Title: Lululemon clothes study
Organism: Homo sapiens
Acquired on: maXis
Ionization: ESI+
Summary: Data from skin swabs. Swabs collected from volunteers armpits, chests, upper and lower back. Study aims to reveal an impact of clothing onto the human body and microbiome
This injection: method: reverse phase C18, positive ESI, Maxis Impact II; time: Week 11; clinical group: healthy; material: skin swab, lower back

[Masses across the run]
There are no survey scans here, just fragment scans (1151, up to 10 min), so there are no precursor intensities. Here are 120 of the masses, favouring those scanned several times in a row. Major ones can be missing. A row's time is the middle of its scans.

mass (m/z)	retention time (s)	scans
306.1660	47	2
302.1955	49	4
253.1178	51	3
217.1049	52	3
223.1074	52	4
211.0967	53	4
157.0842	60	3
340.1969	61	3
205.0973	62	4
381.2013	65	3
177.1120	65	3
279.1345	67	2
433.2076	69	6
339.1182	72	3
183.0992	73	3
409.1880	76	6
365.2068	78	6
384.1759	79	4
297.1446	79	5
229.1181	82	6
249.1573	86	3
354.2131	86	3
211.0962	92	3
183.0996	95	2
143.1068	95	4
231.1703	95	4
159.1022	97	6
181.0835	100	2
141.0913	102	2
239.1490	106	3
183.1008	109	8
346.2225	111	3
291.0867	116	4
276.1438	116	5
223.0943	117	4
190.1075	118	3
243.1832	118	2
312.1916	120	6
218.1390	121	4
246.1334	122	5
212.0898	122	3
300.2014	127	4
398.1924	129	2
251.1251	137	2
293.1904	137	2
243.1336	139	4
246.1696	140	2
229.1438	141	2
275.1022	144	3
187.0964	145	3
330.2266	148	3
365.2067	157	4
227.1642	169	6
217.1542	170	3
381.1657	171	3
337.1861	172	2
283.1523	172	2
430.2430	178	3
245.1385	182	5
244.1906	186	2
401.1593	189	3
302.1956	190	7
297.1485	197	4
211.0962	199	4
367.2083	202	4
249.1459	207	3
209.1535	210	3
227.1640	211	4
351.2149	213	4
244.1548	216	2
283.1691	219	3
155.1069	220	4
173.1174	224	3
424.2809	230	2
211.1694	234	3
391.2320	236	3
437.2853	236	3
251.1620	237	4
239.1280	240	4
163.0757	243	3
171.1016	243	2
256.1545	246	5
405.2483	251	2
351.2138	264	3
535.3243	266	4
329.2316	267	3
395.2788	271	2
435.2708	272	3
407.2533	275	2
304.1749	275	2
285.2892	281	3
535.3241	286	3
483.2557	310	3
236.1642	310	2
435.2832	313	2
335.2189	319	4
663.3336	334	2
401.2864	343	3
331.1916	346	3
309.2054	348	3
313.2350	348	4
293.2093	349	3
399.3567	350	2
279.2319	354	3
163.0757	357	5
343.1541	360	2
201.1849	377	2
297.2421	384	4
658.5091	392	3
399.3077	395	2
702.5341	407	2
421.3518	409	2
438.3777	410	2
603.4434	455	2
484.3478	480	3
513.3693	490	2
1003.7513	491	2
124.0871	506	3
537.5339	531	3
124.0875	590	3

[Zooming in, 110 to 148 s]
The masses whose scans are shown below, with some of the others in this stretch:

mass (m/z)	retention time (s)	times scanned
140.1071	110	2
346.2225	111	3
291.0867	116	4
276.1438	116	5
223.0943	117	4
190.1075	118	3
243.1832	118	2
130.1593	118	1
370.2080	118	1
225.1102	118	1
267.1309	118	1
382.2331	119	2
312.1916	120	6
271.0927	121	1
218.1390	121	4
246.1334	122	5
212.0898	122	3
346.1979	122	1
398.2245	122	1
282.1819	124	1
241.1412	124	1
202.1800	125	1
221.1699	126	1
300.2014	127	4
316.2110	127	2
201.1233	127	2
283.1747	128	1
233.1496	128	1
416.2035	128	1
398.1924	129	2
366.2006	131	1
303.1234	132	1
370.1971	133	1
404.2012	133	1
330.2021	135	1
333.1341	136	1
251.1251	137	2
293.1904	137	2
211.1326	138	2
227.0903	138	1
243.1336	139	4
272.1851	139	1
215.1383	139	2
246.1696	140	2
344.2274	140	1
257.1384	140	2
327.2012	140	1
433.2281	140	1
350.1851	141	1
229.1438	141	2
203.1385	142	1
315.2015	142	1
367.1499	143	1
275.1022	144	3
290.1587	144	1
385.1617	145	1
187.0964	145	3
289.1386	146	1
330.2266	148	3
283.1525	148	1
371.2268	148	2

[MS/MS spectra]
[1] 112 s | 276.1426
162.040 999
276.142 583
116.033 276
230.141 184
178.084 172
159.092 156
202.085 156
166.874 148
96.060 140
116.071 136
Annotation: Fragments with one fitting formula: 116.071 C5H10NO2+, 116.033 C4H6NO3+.

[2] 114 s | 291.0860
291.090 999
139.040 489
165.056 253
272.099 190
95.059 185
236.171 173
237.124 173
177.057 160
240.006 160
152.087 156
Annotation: The ion is C15H15O6+. This scan alone may not settle the call. Some main peaks are unassigned, so the spectrum may be mixed.

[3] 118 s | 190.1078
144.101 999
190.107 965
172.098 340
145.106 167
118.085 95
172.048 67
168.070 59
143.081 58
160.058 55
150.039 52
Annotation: The ion is C8H16NO4+. (p = 0.98). Class: Carboxylic acids and derivatives. This scan alone may not settle the call.
Fragment ions:
190.107 = C8H16NO4+ (precursor)
172.098 = C8H14NO3+ loss of H2O
144.101 = C7H14NO2+ loss of CH2O2
118.085 = C5H12NO2+ loss of C3H4O2

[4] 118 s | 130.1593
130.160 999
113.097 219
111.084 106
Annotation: Tentative composition C8H20N+. This scan alone may not settle the call.

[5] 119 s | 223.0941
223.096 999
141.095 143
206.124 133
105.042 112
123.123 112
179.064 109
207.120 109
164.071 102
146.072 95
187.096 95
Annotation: Tentative composition C10H16NaO4+. This scan alone may not settle the call.

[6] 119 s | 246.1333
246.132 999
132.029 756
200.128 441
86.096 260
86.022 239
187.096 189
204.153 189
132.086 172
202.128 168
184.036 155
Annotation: Tentative composition C11H20NO5+. (p = 0.81). Class: Carboxylic acids and derivatives.
Fragment ions:
246.132 = C11H20NO5+ (precursor)
200.128 = C10H18NO3+ loss of CH2O2
187.096 = C9H15O4+ loss of C2H5NO
132.029 = C4H6NO4+
86.096 = C5H12N+
86.022 = C3H4NO2+

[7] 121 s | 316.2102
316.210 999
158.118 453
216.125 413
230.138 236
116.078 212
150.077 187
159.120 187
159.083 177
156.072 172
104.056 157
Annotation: Tentative composition C16H30NO5+. This scan alone may not settle the call. Some main peaks are unassigned, so the spectrum may be mixed.

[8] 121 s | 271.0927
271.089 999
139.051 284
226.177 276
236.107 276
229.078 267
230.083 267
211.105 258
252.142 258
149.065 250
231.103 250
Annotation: Tentative composition C11H15N2O6+. This scan alone may not settle the call. Some main peaks are unassigned, so the spectrum may be mixed.

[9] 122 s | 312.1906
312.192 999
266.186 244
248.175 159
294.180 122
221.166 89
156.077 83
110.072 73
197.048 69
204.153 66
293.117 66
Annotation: Formula candidates: C15H26N3O4+ 0.84. Top candidate: [M+H]+ of C15H25N3O4. If C15H26N3O4+: fragment formulas: 294.180 C15H24N3O3+, 266.186 C14H24N3O2+, 248.175 C14H22N3O+, 221.166 C13H21N2O+, 156.077 C6H10N3O2+, 110.072 C5H8N3+. Neutral losses: H2O to 294.180, CH2O2 to 266.186, CH2O2 + H2O to 248.175.

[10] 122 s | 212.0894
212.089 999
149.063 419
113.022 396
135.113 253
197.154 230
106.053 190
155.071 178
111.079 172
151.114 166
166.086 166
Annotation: The ion is C8H15NNaO4+. Another ion of the same compound would help confirm this.

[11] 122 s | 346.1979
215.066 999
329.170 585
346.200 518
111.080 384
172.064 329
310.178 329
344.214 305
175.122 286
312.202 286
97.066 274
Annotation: Neutral losses: NH3 to 329.170, 2 H2O to 310.178.

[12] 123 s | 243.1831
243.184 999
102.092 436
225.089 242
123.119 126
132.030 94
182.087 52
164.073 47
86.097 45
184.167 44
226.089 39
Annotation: Fragments with one fitting formula: 86.097 C5H12N+.

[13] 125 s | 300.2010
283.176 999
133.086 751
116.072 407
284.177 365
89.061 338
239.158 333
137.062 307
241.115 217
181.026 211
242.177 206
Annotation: The ion is C12H30NO7+. This scan alone may not settle the call.

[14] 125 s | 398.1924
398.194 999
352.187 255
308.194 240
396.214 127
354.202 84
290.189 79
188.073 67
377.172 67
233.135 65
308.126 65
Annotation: Neutral losses: CO2 to 354.202, CH2O2 to 352.187.

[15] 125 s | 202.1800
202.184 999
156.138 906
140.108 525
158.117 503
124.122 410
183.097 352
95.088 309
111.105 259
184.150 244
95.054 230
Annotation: Formula candidates: C11H24NO2+ 0.22. Neutral losses: C2H6O to 156.138.

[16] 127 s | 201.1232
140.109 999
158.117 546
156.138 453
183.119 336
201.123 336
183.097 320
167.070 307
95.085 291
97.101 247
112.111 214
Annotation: Ion C9H17N2O3+, likely [M+H]+ of C9H16N2O3; structure open. This scan alone may not settle the call. (p = 0.82).
Fragment ions:
201.123 = C9H17N2O3+ (precursor)
158.117 = C8H16NO2+ loss of HNCO
140.109 = C8H14NO+ loss of CH3NO2
112.111 = C7H14N+ loss of C2H3NO3
97.101 = C7H13+
95.085 = C7H11+

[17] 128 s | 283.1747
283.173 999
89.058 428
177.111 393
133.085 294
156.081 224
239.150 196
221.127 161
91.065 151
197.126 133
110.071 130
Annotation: Tentatively Hexaethylene glycol, OCCOCCOCCOCCOCCOCCO (C12H26O7, [M+H]+).

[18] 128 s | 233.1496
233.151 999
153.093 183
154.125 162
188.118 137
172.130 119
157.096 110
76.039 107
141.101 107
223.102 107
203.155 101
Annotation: Fragments with one fitting formula: 76.039 C2H6NO2+.

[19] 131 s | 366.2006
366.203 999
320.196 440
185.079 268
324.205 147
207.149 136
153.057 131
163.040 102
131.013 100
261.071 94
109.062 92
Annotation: Formula candidates: C18H28N3O5+ 0.30. Neutral losses: CH2O2 to 320.196.

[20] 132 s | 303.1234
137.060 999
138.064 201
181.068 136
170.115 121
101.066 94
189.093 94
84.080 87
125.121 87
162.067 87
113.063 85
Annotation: Tentative composition C17H19O5+. (p = 0.54).
Fragment ions:
189.093 = C12H13O2+
137.060 = C8H9O2+

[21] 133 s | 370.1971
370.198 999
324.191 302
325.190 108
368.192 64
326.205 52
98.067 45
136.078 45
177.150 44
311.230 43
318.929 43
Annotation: Neutral losses: CH2O2 to 324.191.

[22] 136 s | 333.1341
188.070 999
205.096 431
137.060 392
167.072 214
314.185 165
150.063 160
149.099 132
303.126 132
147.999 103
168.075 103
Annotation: Tentative composition C18H21O6+. This scan alone may not settle the call. (p = 0.77).
Fragment ions:
303.126 = C17H19O5+ loss of CH2O
137.060 = C8H9O2+
Candidates for C18H20O6 [M+H]+, with the chance of each:
5,7,4'-Tri-O-methylcatechin, COc1cc(OC)c2c(c1)OC(c1ccc(OC)c(O)c1)C(O)C2 (0.07)
Epicatechin 5,7,3'-trimethyl ether, COc1cc(OC)c2c(c1)OC(c1ccc(O)c(OC)c1)C(O)C2 (0.05)
COc1ccc(C2COc3c(ccc(O)c3OC)C2)c(O)c1OC (0.03)
other (0.85)

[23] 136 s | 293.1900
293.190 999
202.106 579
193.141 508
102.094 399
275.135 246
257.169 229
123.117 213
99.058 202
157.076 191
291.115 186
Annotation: Neutral losses: 2 H2O to 257.169.

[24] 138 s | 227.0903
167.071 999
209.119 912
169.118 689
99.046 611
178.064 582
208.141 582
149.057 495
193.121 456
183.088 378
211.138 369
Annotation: Neutral losses: C2H4O2 to 167.071. Fragments with one fitting formula: 99.046 C5H7O2+.

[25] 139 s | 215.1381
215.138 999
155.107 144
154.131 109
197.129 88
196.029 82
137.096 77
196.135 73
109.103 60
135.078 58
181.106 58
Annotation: Neutral losses: H2O to 197.129. Fragments with one fitting formula: 109.103 C8H13+.

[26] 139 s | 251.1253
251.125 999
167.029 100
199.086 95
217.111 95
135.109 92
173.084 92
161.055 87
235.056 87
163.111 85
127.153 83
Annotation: Tentative composition C12H20NaO4+. This scan alone may not settle the call.

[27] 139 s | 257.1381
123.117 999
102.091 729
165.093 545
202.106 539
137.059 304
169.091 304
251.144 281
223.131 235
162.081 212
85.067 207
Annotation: Tentative composition C13H21O5+. This scan alone may not settle the call. Some main peaks are unassigned, so the spectrum may be mixed.

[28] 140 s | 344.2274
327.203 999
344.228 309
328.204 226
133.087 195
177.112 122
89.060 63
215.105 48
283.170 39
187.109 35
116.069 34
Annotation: Tentative composition C14H34NO8+. Another ion of the same compound would help confirm this. (p = 0.70).
Fragment ions:
344.228 = C14H34NO8+ (precursor)
327.203 = C14H31O8+ loss of NH3
177.112 = C8H17O4+
133.087 = C6H13O3+
89.060 = C4H9O2+

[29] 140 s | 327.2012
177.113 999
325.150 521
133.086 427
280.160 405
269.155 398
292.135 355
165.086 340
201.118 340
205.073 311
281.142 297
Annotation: Unassigned.

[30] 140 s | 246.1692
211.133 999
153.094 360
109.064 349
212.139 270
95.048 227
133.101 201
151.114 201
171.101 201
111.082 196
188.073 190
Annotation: Tentative composition C12H24NO4+.

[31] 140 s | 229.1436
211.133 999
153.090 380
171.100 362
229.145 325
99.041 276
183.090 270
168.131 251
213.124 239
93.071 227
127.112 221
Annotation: Tentative composition C12H21O4+. Some main peaks are unassigned, so the spectrum may be mixed.

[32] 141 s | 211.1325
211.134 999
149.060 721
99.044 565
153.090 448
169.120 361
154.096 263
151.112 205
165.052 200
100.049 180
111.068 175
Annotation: The ion is C12H19O3+. Some main peaks are unassigned, so the spectrum may be mixed.

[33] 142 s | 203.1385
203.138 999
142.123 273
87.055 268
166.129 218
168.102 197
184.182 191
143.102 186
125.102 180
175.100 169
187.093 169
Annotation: Tentative composition C9H19N2O3+.

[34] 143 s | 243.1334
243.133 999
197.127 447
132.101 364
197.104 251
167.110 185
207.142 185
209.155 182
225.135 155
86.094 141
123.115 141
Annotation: Tentative composition C11H19N2O4+.

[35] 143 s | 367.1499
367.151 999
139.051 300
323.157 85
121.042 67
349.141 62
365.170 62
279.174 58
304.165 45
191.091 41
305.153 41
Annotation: Neutral losses: H2O to 349.141.

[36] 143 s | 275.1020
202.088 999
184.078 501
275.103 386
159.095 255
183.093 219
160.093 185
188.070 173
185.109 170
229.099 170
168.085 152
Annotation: Ion C14H15N2O4+, likely [M+H]+ of C14H14N2O4; structure open. This scan alone may not settle the call. (p = 0.89).
Fragment ions:
275.103 = C14H15N2O4+ (precursor)
229.099 = C13H13N2O2+ loss of CH2O2
202.088 = C12H12NO2+ loss of C2H3NO2
188.070 = C11H10NO2+ loss of C3H5NO2
185.109 = C12H13N2+ loss of C2H2O4
184.078 = C12H10NO+ loss of C2H5NO3
183.093 = C12H11N2+ loss of C2H4O4
Candidates for C14H14N2O4 [M+H]+, with the chance of each:
CC1(C(=O)O)NC(C(=O)O)Cc2c1[nH]c1ccccc21 (0.14)
O=C(O)CC1NC(C(=O)O)Cc2c1[nH]c1ccccc21 (in silico) (0.10)
other (0.76)

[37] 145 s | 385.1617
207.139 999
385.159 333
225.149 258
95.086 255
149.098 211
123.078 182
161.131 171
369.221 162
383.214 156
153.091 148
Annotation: Formula candidates: C17H25N2O8+ 0.19. Fragments with one fitting formula: 95.086 C7H11+.

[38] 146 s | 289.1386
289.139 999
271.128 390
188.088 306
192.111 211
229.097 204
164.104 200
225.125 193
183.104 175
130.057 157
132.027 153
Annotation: Tentative composition C15H22NaO4+. Another ion of the same compound would help confirm this. Some main peaks are unassigned, so the spectrum may be mixed.

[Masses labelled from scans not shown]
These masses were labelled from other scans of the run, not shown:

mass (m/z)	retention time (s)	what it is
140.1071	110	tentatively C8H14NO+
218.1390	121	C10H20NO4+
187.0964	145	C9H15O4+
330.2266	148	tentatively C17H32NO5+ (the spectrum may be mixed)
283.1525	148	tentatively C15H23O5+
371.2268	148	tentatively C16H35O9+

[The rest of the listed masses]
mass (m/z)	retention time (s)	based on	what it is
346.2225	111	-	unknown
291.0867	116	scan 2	probably C15H15O6+ (the spectrum may be mixed)
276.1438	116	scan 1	unknown
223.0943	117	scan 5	tentatively C10H16NaO4+
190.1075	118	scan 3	probably C8H16NO4+
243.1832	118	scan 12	unknown
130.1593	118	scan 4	tentatively C8H20N+
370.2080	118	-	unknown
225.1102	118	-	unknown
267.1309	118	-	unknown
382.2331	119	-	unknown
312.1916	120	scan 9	unknown
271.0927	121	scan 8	tentatively C11H15N2O6+ (the spectrum may be mixed)
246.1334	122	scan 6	tentatively C11H20NO5+
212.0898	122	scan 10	probably C8H15NNaO4+
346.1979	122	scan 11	unknown
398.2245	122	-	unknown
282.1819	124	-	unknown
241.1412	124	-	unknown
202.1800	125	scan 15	unknown
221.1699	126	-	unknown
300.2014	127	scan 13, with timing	probably [M+NH4]+ of the molecule that gives 283.1747 (tentatively Hexaethylene glycol), usually a lab contaminant
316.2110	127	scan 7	tentatively C16H30NO5+ (the spectrum may be mixed)
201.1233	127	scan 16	probably C9H16N2O3 [M+H]+
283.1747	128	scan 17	tentatively Hexaethylene glycol, C12H26O7 [M+H]+, usually a lab contaminant
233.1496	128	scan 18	unknown
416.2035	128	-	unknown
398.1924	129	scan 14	unknown
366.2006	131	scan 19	unknown
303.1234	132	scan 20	tentatively C17H19O5+
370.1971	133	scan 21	unknown
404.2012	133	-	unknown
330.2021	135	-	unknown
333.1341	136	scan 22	tentatively C18H21O6+
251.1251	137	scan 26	tentatively C12H20NaO4+
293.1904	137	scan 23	unknown
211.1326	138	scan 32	probably C12H19O3+ (the spectrum may be mixed)
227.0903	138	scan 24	unknown
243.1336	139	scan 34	tentatively C11H19N2O4+
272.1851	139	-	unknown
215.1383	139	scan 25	unknown
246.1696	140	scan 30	tentatively C12H24NO4+
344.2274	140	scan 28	tentatively C14H34NO8+
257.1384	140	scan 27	tentatively C13H21O5+ (the spectrum may be mixed)
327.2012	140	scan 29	unknown
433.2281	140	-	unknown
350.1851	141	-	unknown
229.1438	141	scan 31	tentatively C12H21O4+ (the spectrum may be mixed)
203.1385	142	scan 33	tentatively C9H19N2O3+
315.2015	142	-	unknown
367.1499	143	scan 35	unknown
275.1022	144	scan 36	probably C14H14N2O4 [M+H]+
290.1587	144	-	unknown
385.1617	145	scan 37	unknown
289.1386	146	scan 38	tentatively C15H22NaO4+ (the spectrum may be mixed)

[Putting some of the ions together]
- At 128 s, 2 masses probably come from one molecule, tentatively Hexaethylene glycol (C12H26O7), usually a lab contaminant: 283.1747 [M+H]+ and 300.2014 [M+NH4]+.